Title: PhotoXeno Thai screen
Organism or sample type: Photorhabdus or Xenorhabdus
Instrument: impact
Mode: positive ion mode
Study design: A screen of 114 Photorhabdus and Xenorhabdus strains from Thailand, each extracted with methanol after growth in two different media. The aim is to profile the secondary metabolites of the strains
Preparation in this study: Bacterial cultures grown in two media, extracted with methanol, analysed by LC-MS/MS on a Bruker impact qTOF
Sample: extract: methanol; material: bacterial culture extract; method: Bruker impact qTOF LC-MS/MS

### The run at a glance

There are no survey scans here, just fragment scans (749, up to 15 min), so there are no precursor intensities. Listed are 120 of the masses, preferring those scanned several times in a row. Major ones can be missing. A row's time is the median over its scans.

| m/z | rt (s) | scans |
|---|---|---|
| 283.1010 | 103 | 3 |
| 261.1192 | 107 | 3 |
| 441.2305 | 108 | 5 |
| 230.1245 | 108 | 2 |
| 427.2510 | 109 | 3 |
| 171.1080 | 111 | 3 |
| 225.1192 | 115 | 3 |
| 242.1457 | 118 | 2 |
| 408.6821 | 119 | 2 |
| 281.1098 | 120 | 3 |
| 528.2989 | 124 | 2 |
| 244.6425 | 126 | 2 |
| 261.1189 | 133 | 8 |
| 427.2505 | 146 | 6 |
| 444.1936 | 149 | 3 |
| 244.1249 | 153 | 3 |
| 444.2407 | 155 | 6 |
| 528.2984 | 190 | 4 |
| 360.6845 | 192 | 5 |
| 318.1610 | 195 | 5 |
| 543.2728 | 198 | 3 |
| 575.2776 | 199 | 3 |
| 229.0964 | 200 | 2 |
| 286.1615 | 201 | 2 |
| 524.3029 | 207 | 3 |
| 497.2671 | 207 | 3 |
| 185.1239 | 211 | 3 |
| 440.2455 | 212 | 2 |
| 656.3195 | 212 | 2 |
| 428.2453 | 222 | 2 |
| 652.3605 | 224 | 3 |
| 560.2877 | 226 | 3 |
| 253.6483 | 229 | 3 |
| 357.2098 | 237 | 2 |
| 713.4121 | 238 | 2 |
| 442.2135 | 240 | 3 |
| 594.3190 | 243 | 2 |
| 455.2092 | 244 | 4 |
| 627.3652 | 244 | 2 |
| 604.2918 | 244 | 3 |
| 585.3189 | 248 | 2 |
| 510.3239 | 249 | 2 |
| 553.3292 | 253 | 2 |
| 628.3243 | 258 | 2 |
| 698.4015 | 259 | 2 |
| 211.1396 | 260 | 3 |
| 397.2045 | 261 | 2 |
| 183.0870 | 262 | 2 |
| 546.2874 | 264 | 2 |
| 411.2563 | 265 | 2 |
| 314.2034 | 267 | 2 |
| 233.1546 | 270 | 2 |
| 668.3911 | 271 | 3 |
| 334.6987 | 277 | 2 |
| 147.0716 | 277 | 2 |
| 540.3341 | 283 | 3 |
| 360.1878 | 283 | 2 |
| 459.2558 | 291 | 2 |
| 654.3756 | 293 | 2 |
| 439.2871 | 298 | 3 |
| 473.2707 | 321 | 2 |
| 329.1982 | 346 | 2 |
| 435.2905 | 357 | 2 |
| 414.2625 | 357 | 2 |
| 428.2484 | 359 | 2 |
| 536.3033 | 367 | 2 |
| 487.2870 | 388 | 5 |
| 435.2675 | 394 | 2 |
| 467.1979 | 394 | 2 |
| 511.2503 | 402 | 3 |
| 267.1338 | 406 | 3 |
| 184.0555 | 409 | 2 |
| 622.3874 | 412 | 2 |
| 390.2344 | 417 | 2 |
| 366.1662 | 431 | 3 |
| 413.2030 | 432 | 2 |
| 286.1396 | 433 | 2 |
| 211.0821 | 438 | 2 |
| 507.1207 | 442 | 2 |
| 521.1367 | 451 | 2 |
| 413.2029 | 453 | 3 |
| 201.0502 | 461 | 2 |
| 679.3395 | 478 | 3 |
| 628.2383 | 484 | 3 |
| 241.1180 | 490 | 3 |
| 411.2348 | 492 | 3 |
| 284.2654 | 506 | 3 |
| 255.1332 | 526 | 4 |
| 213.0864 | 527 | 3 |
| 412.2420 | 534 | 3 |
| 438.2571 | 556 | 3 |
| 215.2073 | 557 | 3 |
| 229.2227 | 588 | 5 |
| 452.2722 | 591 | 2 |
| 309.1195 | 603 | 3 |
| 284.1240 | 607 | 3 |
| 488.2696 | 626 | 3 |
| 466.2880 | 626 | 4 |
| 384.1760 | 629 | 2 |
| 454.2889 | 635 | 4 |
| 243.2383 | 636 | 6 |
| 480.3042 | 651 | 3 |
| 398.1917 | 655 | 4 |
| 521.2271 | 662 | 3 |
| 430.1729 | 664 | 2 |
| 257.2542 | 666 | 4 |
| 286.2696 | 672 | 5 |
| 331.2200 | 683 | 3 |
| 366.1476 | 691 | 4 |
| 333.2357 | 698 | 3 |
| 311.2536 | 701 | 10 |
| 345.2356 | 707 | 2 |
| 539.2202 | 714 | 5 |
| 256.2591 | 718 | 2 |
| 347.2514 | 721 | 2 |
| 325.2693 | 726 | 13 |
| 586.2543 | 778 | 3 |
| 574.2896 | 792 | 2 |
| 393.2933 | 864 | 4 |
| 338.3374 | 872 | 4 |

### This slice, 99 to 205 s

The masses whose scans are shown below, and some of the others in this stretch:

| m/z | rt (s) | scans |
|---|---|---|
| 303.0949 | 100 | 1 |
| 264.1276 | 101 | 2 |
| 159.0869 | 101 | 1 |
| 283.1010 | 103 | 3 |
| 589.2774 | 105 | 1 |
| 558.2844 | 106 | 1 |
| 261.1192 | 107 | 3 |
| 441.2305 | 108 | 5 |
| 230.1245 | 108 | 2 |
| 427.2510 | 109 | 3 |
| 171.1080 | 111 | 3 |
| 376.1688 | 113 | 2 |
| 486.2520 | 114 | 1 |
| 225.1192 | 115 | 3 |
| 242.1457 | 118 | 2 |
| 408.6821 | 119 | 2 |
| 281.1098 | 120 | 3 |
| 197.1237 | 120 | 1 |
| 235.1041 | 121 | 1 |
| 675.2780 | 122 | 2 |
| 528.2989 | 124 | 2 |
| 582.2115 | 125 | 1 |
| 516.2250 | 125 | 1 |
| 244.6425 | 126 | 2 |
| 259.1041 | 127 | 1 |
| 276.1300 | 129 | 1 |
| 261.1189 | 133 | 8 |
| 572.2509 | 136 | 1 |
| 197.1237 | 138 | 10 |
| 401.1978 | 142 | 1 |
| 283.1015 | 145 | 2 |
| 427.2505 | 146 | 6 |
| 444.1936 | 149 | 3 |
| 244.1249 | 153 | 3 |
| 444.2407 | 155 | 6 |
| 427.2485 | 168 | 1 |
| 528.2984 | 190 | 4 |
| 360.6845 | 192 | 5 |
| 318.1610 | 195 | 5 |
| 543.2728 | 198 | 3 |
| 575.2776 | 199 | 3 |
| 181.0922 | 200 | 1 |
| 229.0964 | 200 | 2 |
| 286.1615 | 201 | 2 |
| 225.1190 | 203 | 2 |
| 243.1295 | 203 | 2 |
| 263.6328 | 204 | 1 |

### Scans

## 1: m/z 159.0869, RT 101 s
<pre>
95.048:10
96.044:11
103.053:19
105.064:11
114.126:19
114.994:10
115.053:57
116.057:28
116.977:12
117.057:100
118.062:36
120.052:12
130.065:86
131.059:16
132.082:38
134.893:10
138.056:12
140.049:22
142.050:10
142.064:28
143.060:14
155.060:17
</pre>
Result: No confident match or formula.

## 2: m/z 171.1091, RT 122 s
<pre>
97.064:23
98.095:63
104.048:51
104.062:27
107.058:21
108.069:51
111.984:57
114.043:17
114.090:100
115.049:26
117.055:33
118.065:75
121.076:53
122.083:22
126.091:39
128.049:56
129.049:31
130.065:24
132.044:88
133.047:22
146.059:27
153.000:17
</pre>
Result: Ion C8H15N2O2+, likely [M+H]+ of C8H14N2O2; structure open. Confidence 0.79.
Annotated peaks: 126.091 C7H12NO+ (loss of CH3NO); 121.076 C7H9N2+; 118.065 C8H8N+ (loss of 2 H2O + NH3); 115.049 C4H7N2O2+ (loss of C4H8); 114.090 C6H12NO+ (loss of C2H3NO); 107.058 C6H7N2+; 104.048 C7H6N+; 98.095 C6H12N+ (loss of C2H3NO2); 97.064 C6H9O+ (loss of C2H6N2O)

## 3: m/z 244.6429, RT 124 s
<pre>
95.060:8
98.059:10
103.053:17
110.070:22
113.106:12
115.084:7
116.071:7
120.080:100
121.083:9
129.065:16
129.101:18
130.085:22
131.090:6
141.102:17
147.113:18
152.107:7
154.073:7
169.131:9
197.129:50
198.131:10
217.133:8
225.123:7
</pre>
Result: No confident match or formula.

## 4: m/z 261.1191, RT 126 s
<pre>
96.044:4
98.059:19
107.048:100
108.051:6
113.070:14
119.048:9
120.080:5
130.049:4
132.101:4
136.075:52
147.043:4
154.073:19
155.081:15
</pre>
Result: Likely cyclo(tyrosyl-prolyl), O=C1NC(Cc2ccc(O)cc2)C(=O)N2CCCC12 or a close isomer (C14H16N2O3, [M+H]+). Confidence 0.87. Class: Carboxylic acids and derivatives.
Annotated peaks: 155.081 C7H11N2O2+ (loss of C7H6O); 147.043 C9H7O2+ (loss of C5H10N2O); 136.075 C8H10NO+ (loss of C6H7NO2); 130.049 C5H8NO3+ (loss of C9H9N); 119.048 C8H7O+ (loss of C6H10N2O2); 113.070 C5H9N2O+ (loss of C9H8O2); 107.048 C7H7O+ (loss of C7H10N2O2); 98.059 C5H8NO+ (loss of C9H9NO2); 96.044 C5H6NO+ (loss of C9H11NO2)

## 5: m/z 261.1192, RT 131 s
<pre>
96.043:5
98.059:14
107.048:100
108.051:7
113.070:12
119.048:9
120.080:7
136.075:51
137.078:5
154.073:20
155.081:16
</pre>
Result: Likely cyclo(tyrosyl-prolyl), O=C1NC(Cc2ccc(O)cc2)C(=O)N2CCCC12 or a close isomer (C14H16N2O3, [M+H]+). Confidence 0.87. Class: Carboxylic acids and derivatives.
Annotated peaks: 155.081 C7H11N2O2+ (loss of C7H6O); 136.075 C8H10NO+ (loss of C6H7NO2); 119.048 C8H7O+ (loss of C6H10N2O2); 113.070 C5H9N2O+ (loss of C9H8O2); 107.048 C7H7O+ (loss of C7H10N2O2); 98.059 C5H8NO+ (loss of C9H9NO2); 96.043 C5H6NO+ (loss of C9H11NO2)

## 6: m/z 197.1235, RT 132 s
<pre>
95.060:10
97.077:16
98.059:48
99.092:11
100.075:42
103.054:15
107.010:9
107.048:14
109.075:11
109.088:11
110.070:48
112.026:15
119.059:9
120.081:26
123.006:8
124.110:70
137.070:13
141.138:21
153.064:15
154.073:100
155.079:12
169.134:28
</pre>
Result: Low-mass fragments fit 141.138 C8H17N2+.

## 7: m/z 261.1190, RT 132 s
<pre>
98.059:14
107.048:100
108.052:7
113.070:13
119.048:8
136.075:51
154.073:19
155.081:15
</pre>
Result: Likely cyclo(tyrosyl-prolyl), O=C1NC(Cc2ccc(O)cc2)C(=O)N2CCCC12 or a close isomer (C14H16N2O3, [M+H]+). Confidence 0.87. Class: Carboxylic acids and derivatives.
Annotated peaks: 155.081 C7H11N2O2+ (loss of C7H6O); 136.075 C8H10NO+ (loss of C6H7NO2); 119.048 C8H7O+ (loss of C6H10N2O2); 113.070 C5H9N2O+ (loss of C9H8O2); 107.048 C7H7O+ (loss of C7H10N2O2); 98.059 C5H8NO+ (loss of C9H9NO2)

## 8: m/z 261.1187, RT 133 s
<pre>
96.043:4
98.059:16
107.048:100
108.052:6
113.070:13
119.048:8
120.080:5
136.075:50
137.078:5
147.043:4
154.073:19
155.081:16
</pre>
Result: Likely cyclo(tyrosyl-prolyl), O=C1NC(Cc2ccc(O)cc2)C(=O)N2CCCC12 or a close isomer (C14H16N2O3, [M+H]+). Confidence 0.87. Class: Carboxylic acids and derivatives.
Annotated peaks: 155.081 C7H11N2O2+ (loss of C7H6O); 147.043 C9H7O2+ (loss of C5H10N2O); 136.075 C8H10NO+ (loss of C6H7NO2); 119.048 C8H7O+ (loss of C6H10N2O2); 113.070 C5H9N2O+ (loss of C9H8O2); 107.048 C7H7O+ (loss of C7H10N2O2); 98.059 C5H8NO+ (loss of C9H9NO2); 96.043 C5H6NO+ (loss of C9H11NO2)

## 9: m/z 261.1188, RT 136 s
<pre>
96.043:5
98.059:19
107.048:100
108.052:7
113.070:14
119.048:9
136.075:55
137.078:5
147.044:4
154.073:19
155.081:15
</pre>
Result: Likely cyclo(tyrosyl-prolyl), O=C1NC(Cc2ccc(O)cc2)C(=O)N2CCCC12 or a close isomer (C14H16N2O3, [M+H]+). Confidence 0.87. Class: Carboxylic acids and derivatives.
Annotated peaks: 155.081 C7H11N2O2+ (loss of C7H6O); 147.044 C9H7O2+ (loss of C5H10N2O); 136.075 C8H10NO+ (loss of C6H7NO2); 119.048 C8H7O+ (loss of C6H10N2O2); 113.070 C5H9N2O+ (loss of C9H8O2); 107.048 C7H7O+ (loss of C7H10N2O2); 98.059 C5H8NO+ (loss of C9H9NO2); 96.043 C5H6NO+ (loss of C9H11NO2)

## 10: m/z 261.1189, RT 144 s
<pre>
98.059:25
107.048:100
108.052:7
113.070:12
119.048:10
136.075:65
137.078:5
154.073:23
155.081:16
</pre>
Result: Likely cyclo(tyrosyl-prolyl), O=C1NC(Cc2ccc(O)cc2)C(=O)N2CCCC12 or a close isomer (C14H16N2O3, [M+H]+). Confidence 0.87. Class: Carboxylic acids and derivatives.
Annotated peaks: 155.081 C7H11N2O2+ (loss of C7H6O); 136.075 C8H10NO+ (loss of C6H7NO2); 119.048 C8H7O+ (loss of C6H10N2O2); 113.070 C5H9N2O+ (loss of C9H8O2); 107.048 C7H7O+ (loss of C7H10N2O2); 98.059 C5H8NO+ (loss of C9H9NO2)

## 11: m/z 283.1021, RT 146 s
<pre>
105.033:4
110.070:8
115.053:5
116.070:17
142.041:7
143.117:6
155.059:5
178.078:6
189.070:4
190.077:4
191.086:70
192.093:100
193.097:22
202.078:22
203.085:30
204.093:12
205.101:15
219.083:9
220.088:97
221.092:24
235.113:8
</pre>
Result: The ion is C14H16N2NaO3+. Another ion of the same compound would help confirm this.

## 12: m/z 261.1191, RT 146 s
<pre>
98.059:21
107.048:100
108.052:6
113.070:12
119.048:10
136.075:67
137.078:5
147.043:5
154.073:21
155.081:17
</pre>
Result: Likely cyclo(tyrosyl-prolyl), O=C1NC(Cc2ccc(O)cc2)C(=O)N2CCCC12 or a close isomer (C14H16N2O3, [M+H]+). Confidence 0.87. Class: Carboxylic acids and derivatives.
Annotated peaks: 155.081 C7H11N2O2+ (loss of C7H6O); 147.043 C9H7O2+ (loss of C5H10N2O); 136.075 C8H10NO+ (loss of C6H7NO2); 119.048 C8H7O+ (loss of C6H10N2O2); 113.070 C5H9N2O+ (loss of C9H8O2); 107.048 C7H7O+ (loss of C7H10N2O2); 98.059 C5H8NO+ (loss of C9H9NO2)

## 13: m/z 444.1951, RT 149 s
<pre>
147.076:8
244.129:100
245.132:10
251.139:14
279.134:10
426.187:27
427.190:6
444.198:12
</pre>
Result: Ranked ion formulas (unconfirmed): C22H31NNaO7+, score 0.55; C19H30N3O9+, score 0.39. Top candidate: [M+Na]+ of C22H31NO7. If C22H31NNaO7+: fragment formulas: 426.187 C22H29NNaO6+, 147.076 C8H12NaO+. Mass differences fit H2O to 426.187.

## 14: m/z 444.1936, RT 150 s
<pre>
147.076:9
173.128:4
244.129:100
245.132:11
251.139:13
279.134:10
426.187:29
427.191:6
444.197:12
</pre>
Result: Ranked ion formulas (unconfirmed): C19H30N3O9+, score 0.10.

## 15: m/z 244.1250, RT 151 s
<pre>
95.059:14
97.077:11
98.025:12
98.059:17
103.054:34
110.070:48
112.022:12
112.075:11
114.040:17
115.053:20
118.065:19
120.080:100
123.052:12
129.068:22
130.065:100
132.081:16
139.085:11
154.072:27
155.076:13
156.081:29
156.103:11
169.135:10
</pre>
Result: Low-mass fragments fit 97.077 C5H9N2+.

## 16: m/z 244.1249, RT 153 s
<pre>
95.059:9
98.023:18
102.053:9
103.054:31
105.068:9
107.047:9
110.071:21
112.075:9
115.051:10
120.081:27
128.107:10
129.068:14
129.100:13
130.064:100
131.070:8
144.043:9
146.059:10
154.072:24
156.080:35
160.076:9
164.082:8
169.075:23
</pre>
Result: Low-mass fragments fit 102.053 C4H8NO2+.

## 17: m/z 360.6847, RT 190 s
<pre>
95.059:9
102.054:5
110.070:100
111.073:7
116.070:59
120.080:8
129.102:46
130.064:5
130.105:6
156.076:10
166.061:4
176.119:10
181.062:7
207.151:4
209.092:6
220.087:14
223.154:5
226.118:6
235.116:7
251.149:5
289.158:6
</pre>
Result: Low-mass fragments fit 116.070 C5H10NO2+, 102.054 C4H8NO2+.

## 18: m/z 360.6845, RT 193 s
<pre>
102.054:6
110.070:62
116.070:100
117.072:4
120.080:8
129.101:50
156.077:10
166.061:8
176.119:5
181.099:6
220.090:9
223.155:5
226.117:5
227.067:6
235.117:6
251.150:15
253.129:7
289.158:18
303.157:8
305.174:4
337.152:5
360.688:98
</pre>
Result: Low-mass fragments fit 116.070 C5H10NO2+, 102.054 C4H8NO2+.

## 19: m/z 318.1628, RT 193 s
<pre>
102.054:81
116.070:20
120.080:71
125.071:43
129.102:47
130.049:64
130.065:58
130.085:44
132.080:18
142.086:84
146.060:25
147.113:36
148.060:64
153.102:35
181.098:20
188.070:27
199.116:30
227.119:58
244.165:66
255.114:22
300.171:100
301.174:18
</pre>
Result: Best ion formula, uncertain: C13H24N3O6+. Confidence 0.60.
Annotated peaks: 244.165 C11H22N3O3+ (loss of C2H2O3); 188.070 C11H10NO2+; 181.098 C9H13N2O2+ (loss of C4H11NO4); 153.102 C8H13N2O+ (loss of C5H11NO5); 148.060 C5H10NO4+ (loss of C8H14N2O2); 147.113 C6H15N2O2+ (loss of C7H9NO4); 146.060 C9H8NO+; 142.086 C7H12NO2+ (loss of C6H12N2O4); 132.080 C9H10N+; 130.085 C6H12NO2+ (loss of C7H12N2O4); 130.065 C9H8N+; 130.049 C5H8NO3+ (loss of C8H16N2O3); 129.102 C6H13N2O+ (loss of C7H11NO5); 125.071 C6H9N2O+ (loss of C7H15NO5); 116.070 C5H10NO2+; 102.054 C4H8NO2+

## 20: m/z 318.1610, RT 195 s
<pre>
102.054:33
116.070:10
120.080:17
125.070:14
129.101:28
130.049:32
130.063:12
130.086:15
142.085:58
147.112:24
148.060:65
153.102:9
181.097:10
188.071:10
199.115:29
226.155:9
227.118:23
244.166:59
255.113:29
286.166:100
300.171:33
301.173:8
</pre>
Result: Best ion formula, uncertain: C13H24N3O6+. This spectrum alone may not be enough to confirm it. Confidence 0.66.
Annotated peaks: 244.166 C11H22N3O3+ (loss of C2H2O3); 226.155 C11H20N3O2+ (loss of C2H4O4); 188.071 C11H10NO2+; 181.097 C9H13N2O2+ (loss of C4H11NO4); 153.102 C8H13N2O+ (loss of C5H11NO5); 148.060 C5H10NO4+ (loss of C8H14N2O2); 147.112 C6H15N2O2+ (loss of C7H9NO4); 142.085 C7H12NO2+ (loss of C6H12N2O4); 130.086 C6H12NO2+ (loss of C7H12N2O4); 130.063 C9H8N+; 130.049 C5H8NO3+ (loss of C8H16N2O3); 129.101 C6H13N2O+ (loss of C7H11NO5); 125.070 C6H9N2O+ (loss of C7H15NO5); 116.070 C5H10NO2+; 102.054 C4H8NO2+

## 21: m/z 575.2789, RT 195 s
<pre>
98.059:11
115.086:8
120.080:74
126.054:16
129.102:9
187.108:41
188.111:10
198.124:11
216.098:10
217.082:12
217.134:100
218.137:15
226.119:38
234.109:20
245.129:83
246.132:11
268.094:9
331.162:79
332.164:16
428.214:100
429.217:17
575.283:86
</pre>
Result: Likely NC(=O)CCC(NC(=O)C1CCCN1C(=O)C1CCCN1C(=O)C(N)Cc1ccccc1)C(=O)NC(CO)C(=O)O or a close isomer (C27H38N6O8, [M+H]+). Confidence 0.76. Class: Polypeptides.
Annotated peaks: 575.283 C27H39N6O8+ (precursor); 217.134 C13H17N2O+; 216.098 C8H14N3O4+; 187.108 C8H15N2O3+; 129.102 C6H13N2O+; 126.054 C6H8NO2+; 115.086 C5H11N2O+; 98.059 C5H8NO+

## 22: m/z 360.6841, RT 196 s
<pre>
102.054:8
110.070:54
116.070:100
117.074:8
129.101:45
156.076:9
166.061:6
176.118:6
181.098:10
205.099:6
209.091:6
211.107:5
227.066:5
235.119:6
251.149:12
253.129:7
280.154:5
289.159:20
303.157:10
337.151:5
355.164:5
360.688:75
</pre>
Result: Low-mass fragments fit 116.070 C5H10NO2+, 102.054 C4H8NO2+.

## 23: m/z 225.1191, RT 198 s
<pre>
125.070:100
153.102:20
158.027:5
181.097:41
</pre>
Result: Best ion formula, uncertain: C11H17N2O3+. A better scan would help confirm this. Confidence 0.85.
Annotated peaks: 181.097 C9H13N2O2+ (loss of C2H4O); 153.102 C8H13N2O+ (loss of C3H4O2); 125.070 C6H9N2O+ (loss of C5H8O2)

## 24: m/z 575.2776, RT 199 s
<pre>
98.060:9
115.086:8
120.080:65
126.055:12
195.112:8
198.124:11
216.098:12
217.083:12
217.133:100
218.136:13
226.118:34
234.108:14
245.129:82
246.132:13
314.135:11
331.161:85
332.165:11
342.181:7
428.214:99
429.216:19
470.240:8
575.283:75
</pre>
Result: Likely NC(=O)CCC(NC(=O)C1CCCN1C(=O)C1CCCN1C(=O)C(N)Cc1ccccc1)C(=O)NC(CO)C(=O)O or a close isomer (C27H38N6O8, [M+H]+). Confidence 0.76. Class: Polypeptides.
Annotated peaks: 575.283 C27H39N6O8+ (precursor); 470.240 C24H32N5O5+ (loss of C3H7NO3); 226.118 C10H16N3O3+; 217.133 C13H17N2O+; 216.098 C8H14N3O4+; 195.112 C10H15N2O2+; 126.055 C6H8NO2+; 115.086 C5H11N2O+; 98.060 C5H8NO+

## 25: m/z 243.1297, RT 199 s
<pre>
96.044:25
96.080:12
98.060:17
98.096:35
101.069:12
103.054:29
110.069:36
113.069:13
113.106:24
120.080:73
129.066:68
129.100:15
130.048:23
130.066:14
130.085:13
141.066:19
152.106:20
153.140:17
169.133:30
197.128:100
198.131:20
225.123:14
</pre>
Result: Ion C11H19N2O4+, likely [M+H]+ of C11H18N2O4; structure open. A better scan would help confirm this. Confidence 0.86.
Annotated peaks: 225.123 C11H17N2O3+ (loss of H2O); 197.128 C10H17N2O2+ (loss of CH2O2); 169.133 C9H17N2O+ (loss of C2H2O3); 152.106 C9H14NO+ (loss of C2H5NO3); 141.066 C6H9N2O2+ (loss of C5H10O2); 130.085 C6H12NO2+ (loss of C5H7NO2); 130.066 C9H8N+; 130.048 C5H8NO3+ (loss of C6H11NO); 129.100 C6H13N2O+ (loss of C5H6O3); 129.066 C5H9N2O2+ (loss of C6H10O2); 113.106 C6H13N2+ (loss of C5H6O4); 113.069 C5H9N2O+ (loss of C6H10O3); 103.054 C8H7+; 101.069 C4H9N2O+ (loss of C7H10O3); 98.096 C6H12N+ (loss of C5H7NO4); 98.060 C5H8NO+ (loss of C6H11NO3); 96.080 C6H10N+ (loss of C5H9NO4); 96.044 C5H6NO+ (loss of C6H13NO3)

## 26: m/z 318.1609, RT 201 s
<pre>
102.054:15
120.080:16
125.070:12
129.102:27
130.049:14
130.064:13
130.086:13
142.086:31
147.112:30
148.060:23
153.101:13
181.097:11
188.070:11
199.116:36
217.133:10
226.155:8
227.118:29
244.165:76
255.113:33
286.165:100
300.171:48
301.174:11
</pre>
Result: Best ion formula, uncertain: C13H24N3O6+. This spectrum alone may not be enough to confirm it. Confidence 0.69.
Annotated peaks: 244.165 C11H22N3O3+ (loss of C2H2O3); 226.155 C11H20N3O2+ (loss of C2H4O4); 188.070 C11H10NO2+; 181.097 C9H13N2O2+ (loss of C4H11NO4); 153.101 C8H13N2O+ (loss of C5H11NO5); 148.060 C5H10NO4+ (loss of C8H14N2O2); 147.112 C6H15N2O2+ (loss of C7H9NO4); 142.086 C7H12NO2+ (loss of C6H12N2O4); 130.086 C6H12NO2+ (loss of C7H12N2O4); 130.064 C9H8N+; 130.049 C5H8NO3+ (loss of C8H16N2O3); 129.102 C6H13N2O+ (loss of C7H11NO5); 125.070 C6H9N2O+ (loss of C7H15NO5); 102.054 C4H8NO2+

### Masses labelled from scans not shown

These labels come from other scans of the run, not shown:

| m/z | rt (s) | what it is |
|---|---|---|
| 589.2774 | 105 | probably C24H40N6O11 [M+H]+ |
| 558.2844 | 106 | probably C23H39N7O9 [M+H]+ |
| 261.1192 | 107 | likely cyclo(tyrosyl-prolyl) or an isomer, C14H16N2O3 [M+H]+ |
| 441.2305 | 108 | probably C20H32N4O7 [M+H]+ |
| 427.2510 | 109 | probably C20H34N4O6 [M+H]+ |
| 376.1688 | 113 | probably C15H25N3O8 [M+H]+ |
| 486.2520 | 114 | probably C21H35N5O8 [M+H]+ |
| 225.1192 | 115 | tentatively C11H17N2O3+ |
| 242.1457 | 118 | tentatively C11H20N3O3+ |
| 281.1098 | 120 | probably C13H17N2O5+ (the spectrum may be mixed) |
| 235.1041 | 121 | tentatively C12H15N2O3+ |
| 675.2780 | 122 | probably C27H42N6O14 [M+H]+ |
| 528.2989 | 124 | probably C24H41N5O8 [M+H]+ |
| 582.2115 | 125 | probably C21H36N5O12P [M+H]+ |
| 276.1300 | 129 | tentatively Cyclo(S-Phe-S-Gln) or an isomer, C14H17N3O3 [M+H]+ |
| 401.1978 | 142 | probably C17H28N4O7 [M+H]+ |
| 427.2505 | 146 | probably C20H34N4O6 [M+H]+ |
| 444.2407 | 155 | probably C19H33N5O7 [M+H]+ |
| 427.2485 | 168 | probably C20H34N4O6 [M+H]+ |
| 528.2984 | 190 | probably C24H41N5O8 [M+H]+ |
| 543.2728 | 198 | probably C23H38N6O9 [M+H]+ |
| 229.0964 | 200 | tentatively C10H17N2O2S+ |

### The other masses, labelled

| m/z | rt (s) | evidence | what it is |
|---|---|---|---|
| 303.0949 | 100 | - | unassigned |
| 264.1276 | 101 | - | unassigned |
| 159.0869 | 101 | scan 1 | unassigned |
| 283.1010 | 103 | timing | probably [M+Na]+ of the molecule that gives 261.1192 (likely cyclo(tyrosyl-prolyl) or an isomer) |
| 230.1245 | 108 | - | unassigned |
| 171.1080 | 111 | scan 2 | probably C8H14N2O2 [M+H]+ |
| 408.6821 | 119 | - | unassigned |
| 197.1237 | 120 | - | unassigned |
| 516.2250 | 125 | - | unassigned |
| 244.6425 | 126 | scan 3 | unassigned |
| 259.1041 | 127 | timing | probably [M+H-NH3]+ of the molecule that gives 276.1300 (tentatively Cyclo(S-Phe-S-Gln) or an isomer) |
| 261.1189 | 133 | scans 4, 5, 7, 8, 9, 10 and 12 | likely cyclo(tyrosyl-prolyl) or an isomer, C14H16N2O3 [M+H]+ |
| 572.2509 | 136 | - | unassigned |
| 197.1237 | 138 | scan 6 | unassigned |
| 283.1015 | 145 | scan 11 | probably C14H16N2NaO3+ |
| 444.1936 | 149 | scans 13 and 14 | unassigned |
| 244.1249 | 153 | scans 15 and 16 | unassigned |
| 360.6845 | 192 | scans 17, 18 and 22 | unassigned |
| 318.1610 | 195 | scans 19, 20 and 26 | tentatively C13H24N3O6+ |
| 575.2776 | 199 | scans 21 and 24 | likely NC(=O)CCC(NC(=O)C1CCCN1C(=O)C1CCCN1C(=O)C(N)Cc1ccccc1)C(=O)NC(CO)C(=O)O or an isomer, C27H38N6O8 [M+H]+ |
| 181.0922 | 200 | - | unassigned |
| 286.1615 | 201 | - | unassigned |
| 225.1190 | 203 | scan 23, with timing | probably [M+H-H2O]+ of the molecule that gives 243.1295 (C11H18N2O4) |
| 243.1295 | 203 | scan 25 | probably C11H18N2O4 [M+H]+ |
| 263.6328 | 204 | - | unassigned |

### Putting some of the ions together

- At 107 s, 2 masses probably come from one molecule, likely cyclo(tyrosyl-prolyl) or an isomer (C14H16N2O3): 261.1192 [M+H]+ and 283.1010 [M+Na]+.
- At 129 s, 2 masses probably come from one molecule, tentatively Cyclo(S-Phe-S-Gln) or an isomer (C14H17N3O3): 276.1300 [M+H]+ and 259.1041 [M+H-NH3]+.
- At 203 s, 2 masses probably come from one molecule, C11H18N2O4: 243.1295 [M+H]+ and 225.1190 [M+H-H2O]+.